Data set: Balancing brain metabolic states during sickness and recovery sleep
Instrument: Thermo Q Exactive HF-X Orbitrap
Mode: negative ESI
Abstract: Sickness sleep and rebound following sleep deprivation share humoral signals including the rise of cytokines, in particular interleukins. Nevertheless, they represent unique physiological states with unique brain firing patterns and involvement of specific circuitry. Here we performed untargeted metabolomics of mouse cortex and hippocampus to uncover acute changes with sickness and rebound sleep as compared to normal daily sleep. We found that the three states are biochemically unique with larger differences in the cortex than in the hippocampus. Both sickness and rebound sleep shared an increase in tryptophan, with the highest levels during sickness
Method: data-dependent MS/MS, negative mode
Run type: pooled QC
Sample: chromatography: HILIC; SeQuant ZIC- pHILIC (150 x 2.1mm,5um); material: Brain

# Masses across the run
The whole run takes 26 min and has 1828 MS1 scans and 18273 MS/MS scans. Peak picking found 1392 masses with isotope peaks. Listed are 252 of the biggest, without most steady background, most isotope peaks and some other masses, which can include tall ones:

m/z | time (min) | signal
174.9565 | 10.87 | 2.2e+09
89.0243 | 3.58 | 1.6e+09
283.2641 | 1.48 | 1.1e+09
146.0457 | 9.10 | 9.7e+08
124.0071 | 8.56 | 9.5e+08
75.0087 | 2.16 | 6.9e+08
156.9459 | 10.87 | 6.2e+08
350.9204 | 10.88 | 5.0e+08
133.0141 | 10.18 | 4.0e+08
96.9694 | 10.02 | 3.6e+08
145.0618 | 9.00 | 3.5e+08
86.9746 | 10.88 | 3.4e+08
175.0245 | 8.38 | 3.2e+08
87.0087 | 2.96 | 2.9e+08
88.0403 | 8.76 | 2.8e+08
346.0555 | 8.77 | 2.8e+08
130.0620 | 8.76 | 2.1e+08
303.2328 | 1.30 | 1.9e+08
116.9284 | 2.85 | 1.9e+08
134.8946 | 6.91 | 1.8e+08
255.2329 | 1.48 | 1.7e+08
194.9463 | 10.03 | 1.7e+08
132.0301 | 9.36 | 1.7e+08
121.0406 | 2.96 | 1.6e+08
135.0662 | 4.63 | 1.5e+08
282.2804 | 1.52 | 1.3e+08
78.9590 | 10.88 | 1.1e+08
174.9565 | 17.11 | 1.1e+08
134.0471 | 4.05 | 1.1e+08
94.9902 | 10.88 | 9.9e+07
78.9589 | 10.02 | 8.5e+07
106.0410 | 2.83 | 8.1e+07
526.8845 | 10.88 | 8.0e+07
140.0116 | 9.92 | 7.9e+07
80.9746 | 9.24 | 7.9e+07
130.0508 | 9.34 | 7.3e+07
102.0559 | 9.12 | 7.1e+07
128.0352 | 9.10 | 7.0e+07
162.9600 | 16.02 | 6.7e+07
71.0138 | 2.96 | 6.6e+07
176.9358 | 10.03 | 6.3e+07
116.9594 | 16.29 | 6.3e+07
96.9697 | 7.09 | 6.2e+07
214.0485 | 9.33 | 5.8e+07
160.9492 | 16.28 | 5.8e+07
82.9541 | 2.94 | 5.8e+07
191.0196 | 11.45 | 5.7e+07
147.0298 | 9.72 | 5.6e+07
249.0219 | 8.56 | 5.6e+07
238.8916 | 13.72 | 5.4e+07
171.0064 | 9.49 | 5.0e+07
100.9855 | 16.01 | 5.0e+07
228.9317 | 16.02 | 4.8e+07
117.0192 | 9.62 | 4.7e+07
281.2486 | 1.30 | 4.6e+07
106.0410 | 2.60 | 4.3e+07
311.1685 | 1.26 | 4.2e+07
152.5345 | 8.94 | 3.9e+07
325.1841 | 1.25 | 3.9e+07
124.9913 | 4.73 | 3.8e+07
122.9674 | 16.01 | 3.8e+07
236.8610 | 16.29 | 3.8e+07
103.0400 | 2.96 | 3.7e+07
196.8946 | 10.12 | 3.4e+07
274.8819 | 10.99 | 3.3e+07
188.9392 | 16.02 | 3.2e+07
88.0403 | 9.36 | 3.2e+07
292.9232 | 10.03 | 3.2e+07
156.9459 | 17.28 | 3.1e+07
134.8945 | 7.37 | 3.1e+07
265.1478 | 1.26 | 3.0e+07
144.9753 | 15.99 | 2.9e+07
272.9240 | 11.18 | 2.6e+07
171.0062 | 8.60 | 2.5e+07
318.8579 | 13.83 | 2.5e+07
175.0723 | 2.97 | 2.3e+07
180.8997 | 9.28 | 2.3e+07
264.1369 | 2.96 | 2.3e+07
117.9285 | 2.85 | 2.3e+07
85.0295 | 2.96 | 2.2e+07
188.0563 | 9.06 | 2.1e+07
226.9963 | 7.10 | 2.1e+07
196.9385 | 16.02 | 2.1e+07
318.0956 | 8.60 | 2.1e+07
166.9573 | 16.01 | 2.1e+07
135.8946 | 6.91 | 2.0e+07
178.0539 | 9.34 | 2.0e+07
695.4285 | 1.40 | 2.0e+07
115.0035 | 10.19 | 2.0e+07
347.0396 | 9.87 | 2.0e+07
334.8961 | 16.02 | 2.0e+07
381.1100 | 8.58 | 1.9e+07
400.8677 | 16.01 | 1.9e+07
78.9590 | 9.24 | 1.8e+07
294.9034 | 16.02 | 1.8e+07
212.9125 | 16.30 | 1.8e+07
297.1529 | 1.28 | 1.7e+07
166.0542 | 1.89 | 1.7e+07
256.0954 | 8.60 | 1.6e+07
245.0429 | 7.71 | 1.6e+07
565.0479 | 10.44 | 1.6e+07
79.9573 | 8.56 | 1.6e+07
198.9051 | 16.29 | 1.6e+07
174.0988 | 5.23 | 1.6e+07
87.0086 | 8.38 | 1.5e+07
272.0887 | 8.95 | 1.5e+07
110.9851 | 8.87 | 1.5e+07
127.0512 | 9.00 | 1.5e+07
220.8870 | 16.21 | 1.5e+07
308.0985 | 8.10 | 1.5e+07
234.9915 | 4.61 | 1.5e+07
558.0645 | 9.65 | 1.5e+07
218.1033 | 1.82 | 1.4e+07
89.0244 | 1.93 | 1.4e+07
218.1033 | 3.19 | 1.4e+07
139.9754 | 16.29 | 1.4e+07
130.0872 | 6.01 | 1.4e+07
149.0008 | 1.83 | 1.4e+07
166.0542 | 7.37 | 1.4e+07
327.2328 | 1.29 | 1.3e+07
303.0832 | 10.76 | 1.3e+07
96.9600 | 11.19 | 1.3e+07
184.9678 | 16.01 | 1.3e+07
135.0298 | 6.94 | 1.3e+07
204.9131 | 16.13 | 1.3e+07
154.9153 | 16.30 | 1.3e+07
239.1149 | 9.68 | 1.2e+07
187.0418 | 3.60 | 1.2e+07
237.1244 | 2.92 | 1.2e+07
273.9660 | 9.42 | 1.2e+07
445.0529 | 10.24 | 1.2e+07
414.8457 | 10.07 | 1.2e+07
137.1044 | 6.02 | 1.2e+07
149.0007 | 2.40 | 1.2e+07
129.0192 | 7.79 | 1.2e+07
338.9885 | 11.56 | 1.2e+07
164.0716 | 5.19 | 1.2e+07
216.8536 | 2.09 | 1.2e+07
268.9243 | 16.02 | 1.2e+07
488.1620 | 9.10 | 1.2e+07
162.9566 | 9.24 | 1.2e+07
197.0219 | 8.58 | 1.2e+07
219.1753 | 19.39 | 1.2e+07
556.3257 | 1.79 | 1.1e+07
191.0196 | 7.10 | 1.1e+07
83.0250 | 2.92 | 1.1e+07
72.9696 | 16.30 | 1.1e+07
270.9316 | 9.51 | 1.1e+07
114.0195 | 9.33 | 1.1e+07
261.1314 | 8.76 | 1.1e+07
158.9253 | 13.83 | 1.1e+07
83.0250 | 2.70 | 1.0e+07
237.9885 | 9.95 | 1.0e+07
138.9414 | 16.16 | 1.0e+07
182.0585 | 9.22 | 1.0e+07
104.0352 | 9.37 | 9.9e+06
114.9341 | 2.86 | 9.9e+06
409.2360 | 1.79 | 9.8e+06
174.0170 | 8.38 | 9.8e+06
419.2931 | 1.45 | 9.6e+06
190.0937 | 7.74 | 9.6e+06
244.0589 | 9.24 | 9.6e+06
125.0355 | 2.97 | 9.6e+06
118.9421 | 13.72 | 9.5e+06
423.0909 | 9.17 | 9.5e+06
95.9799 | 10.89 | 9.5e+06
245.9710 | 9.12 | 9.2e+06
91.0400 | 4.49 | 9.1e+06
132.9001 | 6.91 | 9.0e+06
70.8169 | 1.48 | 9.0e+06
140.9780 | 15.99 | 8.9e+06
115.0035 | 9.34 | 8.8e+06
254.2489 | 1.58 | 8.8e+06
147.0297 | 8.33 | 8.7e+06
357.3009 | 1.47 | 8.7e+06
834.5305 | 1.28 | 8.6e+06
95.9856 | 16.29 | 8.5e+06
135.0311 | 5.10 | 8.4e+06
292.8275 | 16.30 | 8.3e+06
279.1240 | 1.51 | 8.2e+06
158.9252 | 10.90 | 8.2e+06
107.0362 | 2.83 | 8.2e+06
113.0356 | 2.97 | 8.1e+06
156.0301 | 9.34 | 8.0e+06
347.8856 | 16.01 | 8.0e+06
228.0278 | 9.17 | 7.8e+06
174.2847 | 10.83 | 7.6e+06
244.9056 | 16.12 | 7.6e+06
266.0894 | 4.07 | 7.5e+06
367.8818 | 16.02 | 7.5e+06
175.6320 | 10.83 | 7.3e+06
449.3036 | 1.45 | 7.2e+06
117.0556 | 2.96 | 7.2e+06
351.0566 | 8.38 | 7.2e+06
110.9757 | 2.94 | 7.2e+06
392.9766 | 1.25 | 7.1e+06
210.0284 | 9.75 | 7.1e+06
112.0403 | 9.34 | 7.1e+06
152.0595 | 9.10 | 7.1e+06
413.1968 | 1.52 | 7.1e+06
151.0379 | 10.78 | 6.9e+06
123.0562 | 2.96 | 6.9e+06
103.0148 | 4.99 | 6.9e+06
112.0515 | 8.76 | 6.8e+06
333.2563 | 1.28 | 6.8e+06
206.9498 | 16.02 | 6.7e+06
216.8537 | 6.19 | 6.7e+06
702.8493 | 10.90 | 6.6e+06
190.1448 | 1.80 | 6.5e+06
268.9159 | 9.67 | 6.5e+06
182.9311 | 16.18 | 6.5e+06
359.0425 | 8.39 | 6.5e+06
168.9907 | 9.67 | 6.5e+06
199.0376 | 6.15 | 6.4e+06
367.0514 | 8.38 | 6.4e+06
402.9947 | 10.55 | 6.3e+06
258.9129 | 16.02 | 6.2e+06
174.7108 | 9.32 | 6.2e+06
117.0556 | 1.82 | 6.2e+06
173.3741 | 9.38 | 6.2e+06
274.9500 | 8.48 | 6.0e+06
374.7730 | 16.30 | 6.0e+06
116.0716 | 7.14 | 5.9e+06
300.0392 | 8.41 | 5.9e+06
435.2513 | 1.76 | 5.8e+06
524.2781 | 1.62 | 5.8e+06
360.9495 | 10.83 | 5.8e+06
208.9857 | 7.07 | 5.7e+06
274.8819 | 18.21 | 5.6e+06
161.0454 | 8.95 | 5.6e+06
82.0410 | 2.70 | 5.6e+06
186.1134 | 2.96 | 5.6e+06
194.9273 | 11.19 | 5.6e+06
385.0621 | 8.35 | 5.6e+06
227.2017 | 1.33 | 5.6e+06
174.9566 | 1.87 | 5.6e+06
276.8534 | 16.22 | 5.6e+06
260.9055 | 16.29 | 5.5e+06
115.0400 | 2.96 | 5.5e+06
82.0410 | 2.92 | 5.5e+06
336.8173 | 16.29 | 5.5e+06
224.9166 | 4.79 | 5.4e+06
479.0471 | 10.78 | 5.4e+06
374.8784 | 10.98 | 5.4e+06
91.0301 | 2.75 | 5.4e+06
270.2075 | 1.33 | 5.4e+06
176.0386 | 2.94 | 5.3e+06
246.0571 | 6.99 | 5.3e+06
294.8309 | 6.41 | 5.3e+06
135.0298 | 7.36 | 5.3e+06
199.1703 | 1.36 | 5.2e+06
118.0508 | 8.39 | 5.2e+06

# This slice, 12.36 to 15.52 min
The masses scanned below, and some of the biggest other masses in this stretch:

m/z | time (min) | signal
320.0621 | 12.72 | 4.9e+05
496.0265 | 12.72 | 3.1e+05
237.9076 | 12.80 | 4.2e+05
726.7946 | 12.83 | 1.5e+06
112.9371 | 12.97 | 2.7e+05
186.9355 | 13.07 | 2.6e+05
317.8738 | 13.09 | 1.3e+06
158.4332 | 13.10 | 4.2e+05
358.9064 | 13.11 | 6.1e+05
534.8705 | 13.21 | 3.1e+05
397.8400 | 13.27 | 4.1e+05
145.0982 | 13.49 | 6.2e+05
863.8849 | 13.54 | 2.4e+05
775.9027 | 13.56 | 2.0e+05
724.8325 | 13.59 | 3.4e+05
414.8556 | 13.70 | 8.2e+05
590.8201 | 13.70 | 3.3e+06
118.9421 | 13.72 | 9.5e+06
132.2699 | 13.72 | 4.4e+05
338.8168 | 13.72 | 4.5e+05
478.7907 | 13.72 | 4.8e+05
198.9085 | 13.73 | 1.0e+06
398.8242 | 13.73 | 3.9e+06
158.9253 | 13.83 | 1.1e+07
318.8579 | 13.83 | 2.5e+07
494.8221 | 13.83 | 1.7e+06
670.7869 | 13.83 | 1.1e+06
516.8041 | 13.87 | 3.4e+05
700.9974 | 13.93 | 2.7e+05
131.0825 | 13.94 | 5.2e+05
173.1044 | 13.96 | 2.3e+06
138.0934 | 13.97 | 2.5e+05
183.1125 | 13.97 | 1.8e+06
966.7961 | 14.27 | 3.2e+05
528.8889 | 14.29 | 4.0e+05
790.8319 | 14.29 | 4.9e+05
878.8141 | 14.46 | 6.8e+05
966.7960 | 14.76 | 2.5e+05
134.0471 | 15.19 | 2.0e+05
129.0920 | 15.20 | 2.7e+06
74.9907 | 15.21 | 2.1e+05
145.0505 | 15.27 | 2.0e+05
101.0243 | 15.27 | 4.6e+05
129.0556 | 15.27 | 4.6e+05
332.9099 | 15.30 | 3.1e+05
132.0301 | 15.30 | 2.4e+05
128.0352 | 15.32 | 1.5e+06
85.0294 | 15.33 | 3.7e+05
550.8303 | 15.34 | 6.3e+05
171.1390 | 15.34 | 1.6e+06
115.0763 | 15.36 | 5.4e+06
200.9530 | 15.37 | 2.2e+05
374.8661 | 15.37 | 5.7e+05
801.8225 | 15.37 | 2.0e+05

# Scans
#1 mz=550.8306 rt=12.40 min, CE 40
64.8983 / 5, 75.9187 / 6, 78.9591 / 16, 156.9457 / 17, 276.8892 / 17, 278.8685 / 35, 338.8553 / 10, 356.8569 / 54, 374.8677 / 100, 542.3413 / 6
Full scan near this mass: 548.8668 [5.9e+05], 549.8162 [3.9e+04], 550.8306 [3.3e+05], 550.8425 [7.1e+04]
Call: Likely inorganic or metal-containing ion. (p = 0.80)

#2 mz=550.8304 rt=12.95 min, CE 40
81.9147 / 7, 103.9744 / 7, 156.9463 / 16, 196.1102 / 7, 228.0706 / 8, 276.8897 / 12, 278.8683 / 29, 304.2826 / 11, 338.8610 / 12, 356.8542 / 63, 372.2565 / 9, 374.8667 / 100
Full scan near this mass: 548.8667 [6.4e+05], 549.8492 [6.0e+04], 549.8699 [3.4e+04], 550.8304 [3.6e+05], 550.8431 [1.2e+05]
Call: Likely inorganic or metal-containing ion. (p = 0.80)

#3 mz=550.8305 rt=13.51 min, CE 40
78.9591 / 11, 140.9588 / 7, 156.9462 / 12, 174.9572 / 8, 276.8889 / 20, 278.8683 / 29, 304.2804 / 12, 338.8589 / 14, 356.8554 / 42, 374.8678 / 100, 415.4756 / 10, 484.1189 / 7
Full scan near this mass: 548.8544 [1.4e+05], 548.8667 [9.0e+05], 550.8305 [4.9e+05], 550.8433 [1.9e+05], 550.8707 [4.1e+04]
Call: Likely inorganic or metal-containing ion. (p = 0.80)

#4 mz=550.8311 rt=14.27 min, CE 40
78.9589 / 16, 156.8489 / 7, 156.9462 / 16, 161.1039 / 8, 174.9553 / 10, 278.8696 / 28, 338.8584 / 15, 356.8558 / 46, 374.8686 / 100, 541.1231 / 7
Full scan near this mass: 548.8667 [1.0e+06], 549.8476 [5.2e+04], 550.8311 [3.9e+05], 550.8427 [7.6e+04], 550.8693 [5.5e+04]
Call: Likely inorganic or metal-containing ion. (p = 0.80)

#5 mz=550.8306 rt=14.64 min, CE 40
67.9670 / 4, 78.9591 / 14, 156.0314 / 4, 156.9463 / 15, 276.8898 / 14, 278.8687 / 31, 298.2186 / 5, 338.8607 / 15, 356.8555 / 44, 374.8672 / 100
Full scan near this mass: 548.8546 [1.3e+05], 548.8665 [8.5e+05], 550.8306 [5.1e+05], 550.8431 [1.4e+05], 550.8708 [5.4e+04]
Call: Likely inorganic or metal-containing ion. (p = 0.80)

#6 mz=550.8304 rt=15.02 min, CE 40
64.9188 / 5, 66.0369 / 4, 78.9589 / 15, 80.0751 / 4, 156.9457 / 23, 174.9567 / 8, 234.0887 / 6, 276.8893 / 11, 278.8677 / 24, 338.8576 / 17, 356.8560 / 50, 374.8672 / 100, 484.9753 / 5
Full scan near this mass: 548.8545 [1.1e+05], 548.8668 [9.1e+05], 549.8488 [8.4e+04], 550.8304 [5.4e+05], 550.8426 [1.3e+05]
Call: Likely inorganic or metal-containing ion. (p = 0.80)

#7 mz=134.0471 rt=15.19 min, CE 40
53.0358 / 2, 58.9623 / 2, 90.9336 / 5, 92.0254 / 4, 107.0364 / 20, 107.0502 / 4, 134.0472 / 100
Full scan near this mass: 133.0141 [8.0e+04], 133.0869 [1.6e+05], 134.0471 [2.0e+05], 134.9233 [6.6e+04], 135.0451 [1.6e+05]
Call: The ion is C5H4N5-. (p = 1.00).
Peak formulas, by exact mass: 92.0254 C4H2N3- (CH2N2 lost) | 107.0364 C4H3N4- (HCN lost) | 134.0472 C5H4N5- (precursor)

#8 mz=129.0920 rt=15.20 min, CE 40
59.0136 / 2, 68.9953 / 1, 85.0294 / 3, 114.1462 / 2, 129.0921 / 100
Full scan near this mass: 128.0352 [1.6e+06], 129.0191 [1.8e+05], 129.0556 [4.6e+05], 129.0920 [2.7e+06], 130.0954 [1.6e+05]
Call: Ion C7H13O2-, likely [M-H]- of C7H14O2; structure open. (p = 0.97). Likely class: Fatty Acyls.
Possible structures for C7H14O2 [M-H]- (probability): 3,4-dimethyl valeric acid, CC(C)C(C)CC(=O)O (0.06) | 2,2-Dimethylpentanoic acid, CCCC(C)(C)C(=O)O (0.06) | CCCC(C)CC(=O)O (0.04) | something else (0.84)
Peak formulas, by exact mass: 59.0136 C2H3O2- (C5H10 lost) | 85.0294 C4H5O2- (C3H8 lost) | 129.0921 C7H13O2- (precursor)

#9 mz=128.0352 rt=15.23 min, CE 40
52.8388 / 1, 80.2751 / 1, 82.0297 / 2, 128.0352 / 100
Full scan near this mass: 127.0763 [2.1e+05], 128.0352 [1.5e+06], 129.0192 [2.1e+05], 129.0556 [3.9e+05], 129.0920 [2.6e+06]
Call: The ion is C5H6NO3-. This scan alone may not settle the call.

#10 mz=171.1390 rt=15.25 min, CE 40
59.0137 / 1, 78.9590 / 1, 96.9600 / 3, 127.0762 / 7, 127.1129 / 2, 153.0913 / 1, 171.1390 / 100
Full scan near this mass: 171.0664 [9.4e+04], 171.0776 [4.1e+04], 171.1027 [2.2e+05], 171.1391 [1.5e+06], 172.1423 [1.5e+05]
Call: Ion C10H19O2-, likely [M-H]- of C10H20O2; structure open. (p = 0.99).
Peak formulas, by exact mass: 59.0137 C2H3O2- (C8H16 lost) | 127.0762 C7H11O2- (C3H8 lost) | 127.1129 C8H15O- (C2H4O lost) | 171.1390 C10H19O2- (precursor)

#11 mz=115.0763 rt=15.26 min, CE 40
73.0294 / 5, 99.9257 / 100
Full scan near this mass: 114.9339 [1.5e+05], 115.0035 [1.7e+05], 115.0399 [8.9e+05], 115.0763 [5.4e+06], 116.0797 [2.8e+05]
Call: Ion C6H11O2-, likely [M-H]- of C6H12O2; structure open. Some main peaks are unassigned, so the spectrum may be mixed.

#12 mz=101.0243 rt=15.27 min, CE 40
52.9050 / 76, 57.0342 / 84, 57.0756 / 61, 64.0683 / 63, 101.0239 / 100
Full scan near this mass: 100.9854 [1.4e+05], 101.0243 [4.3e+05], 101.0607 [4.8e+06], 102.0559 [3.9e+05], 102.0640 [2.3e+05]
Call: The ion is C4H5O3-. The spectrum may be mixed.

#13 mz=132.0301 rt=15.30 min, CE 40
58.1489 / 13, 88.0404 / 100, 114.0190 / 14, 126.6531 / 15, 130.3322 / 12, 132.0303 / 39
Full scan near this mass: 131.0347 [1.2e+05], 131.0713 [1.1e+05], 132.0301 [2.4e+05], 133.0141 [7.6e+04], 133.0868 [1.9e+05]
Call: The ion is C4H6NO4-. (p = 1.00).
Peak formulas, by exact mass: 88.0404 C3H6NO2- (CO2 lost) | 114.0190 C4H4NO3- (H2O lost) | 132.0303 C4H6NO4- (precursor)

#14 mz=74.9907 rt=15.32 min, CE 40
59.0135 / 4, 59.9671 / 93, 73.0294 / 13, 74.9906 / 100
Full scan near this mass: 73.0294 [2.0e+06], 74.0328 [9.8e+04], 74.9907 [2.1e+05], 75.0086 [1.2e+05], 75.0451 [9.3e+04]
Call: Ion C2H3OS-, likely [M-H]- of C2H4OS; structure open. (p = 0.88) The spectrum may be mixed.
Possible structures for C2H4OS [M-H]- (probability): Thioacetic acid, CC(=O)S (0.43) | something else (0.57)

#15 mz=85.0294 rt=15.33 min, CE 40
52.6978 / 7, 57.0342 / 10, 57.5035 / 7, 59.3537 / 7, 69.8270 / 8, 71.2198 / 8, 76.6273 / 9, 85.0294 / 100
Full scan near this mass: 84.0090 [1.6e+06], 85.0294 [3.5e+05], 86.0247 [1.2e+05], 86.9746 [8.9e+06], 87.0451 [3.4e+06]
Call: The ion is C4H5O2-. This scan alone may not settle the call.

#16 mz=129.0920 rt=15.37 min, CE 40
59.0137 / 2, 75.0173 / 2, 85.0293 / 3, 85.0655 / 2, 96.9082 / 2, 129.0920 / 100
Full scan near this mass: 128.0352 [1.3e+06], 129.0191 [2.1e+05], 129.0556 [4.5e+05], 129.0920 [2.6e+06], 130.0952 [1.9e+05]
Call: Ion C7H13O2-, likely [M-H]- of C7H14O2; structure open. (p = 0.84).
Possible structures for C7H14O2 [M-H]- (probability): Isoamyl acetate, CC(=O)OCCC(C)C (0.14) | 4-methylhex-1-ene-2,3-diol, C=C(O)C(O)C(C)CC (0.03) | pentyl acetate, CCCCCOC(C)=O (0.03) | something else (0.80)
Peak formulas, by exact mass: 59.0137 C2H3O2- (C5H10 lost) | 85.0293 C4H5O2- (C3H8 lost) | 85.0655 C5H9O- (C2H4O lost) | 129.0920 C7H13O2- (precursor)

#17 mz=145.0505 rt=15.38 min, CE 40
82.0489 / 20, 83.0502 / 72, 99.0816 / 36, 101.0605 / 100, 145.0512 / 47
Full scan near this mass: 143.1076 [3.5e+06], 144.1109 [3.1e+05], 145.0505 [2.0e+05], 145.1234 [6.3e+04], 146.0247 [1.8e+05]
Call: The ion is C6H9O4-. (p = 1.00). Likely class: Fatty Acyls.
Peak formulas, by exact mass: 83.0502 C5H7O- (CH2O3 lost) | 101.0605 C5H9O2- (CO2 lost) | 145.0512 C6H9O4- (precursor)

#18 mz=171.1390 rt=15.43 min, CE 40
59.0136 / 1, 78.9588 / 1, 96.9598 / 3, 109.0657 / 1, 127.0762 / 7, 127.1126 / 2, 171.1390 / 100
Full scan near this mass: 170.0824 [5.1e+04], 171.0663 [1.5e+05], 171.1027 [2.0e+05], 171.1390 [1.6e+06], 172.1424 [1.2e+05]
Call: Ion C10H19O2-, likely [M-H]- of C10H20O2; structure open. (p = 0.99).
Peak formulas, by exact mass: 59.0136 C2H3O2- (C8H16 lost) | 109.0657 C7H9O- | 127.0762 C7H11O2- (C3H8 lost) | 127.1126 C8H15O- (C2H4O lost) | 171.1390 C10H19O2- (precursor)

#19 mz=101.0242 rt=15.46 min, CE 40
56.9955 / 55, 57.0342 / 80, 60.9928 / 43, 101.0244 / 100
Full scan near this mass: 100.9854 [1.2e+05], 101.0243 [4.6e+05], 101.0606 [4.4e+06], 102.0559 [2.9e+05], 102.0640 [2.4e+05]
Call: The ion is C4H5O3-. (p = 0.99).
Peak formulas, by exact mass: 57.0342 C3H5O- (CO2 lost) | 60.9928 CHO3- (C3H4 lost) | 101.0244 C4H5O3- (precursor)

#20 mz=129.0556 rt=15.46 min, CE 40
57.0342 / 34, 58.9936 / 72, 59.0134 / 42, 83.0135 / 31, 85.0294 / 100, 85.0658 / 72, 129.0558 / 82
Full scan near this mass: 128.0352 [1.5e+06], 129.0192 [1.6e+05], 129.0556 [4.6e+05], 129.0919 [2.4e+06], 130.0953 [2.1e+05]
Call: The ion is C6H9O3-. (p = 1.00).
Peak formulas, by exact mass: 57.0342 C3H5O- (C3H4O2 lost) | 59.0134 C2H3O2- (C4H6O lost) | 83.0135 C4H3O2- (C2H6O lost) | 85.0294 C4H5O2- (C2H4O lost) | 85.0658 C5H9O- (CO2 lost) | 129.0558 C6H9O3- (precursor)

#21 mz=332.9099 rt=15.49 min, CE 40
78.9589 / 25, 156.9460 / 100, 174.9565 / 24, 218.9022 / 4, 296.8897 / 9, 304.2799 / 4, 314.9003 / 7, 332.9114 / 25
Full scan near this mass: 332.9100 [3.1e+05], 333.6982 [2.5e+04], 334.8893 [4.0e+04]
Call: Likely inorganic or metal-containing ion. (p = 0.80)

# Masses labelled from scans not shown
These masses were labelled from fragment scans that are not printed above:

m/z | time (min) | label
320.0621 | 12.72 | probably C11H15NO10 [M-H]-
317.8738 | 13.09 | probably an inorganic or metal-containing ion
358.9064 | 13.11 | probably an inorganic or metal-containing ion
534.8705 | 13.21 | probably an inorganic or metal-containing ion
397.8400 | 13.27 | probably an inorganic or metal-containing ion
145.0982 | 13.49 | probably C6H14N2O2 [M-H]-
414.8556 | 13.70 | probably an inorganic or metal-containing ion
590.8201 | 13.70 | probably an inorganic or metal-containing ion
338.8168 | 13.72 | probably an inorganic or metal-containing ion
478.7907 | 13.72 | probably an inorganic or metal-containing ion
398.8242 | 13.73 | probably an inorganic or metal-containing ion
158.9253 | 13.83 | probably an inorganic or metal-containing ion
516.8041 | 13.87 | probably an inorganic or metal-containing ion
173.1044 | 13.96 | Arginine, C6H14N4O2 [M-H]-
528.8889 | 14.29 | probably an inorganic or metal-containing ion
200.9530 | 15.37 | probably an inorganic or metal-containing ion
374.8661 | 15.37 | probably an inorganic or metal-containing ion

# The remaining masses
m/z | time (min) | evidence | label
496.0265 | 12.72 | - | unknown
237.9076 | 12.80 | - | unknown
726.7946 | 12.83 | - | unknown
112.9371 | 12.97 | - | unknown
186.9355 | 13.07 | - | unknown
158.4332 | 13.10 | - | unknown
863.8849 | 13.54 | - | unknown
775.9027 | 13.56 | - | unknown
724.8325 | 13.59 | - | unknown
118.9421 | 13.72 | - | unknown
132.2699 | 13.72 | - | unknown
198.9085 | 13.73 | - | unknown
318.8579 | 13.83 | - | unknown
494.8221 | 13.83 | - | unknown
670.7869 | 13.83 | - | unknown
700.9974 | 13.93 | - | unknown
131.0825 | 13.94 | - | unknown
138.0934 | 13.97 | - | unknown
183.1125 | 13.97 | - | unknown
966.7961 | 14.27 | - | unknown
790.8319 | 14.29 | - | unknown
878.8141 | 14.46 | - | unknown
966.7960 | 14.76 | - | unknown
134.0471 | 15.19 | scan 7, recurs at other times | C5H4N5- (perhaps background, or a peak's tail)
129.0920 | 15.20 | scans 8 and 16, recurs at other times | probably C7H14O2 [M-H]- (perhaps background, or a peak's tail)
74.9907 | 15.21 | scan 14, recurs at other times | probably C2H4OS [M-H]- (the spectrum may be mixed) (perhaps background, or a peak's tail)
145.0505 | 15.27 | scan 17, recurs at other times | C6H9O4- (perhaps background, or a peak's tail)
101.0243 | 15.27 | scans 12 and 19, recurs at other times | probably C4H5O3- (the spectrum may be mixed) (perhaps background, or a peak's tail)
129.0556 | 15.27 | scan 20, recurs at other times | C6H9O3- (perhaps background, or a peak's tail)
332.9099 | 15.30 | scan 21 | probably an inorganic or metal-containing ion
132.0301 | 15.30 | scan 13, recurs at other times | C4H6NO4- (perhaps background, or a peak's tail)
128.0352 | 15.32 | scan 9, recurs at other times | probably C5H6NO3- (perhaps background, or a peak's tail)
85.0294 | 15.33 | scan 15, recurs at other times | probably C4H5O2- (perhaps background, or a peak's tail)
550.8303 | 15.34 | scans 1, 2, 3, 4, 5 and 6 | probably an inorganic or metal-containing ion
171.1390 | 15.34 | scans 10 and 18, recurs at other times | probably C10H20O2 [M-H]- (perhaps background, or a peak's tail)
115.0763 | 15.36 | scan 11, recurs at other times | probably C6H12O2 [M-H]- (the spectrum may be mixed) (perhaps background, or a peak's tail)
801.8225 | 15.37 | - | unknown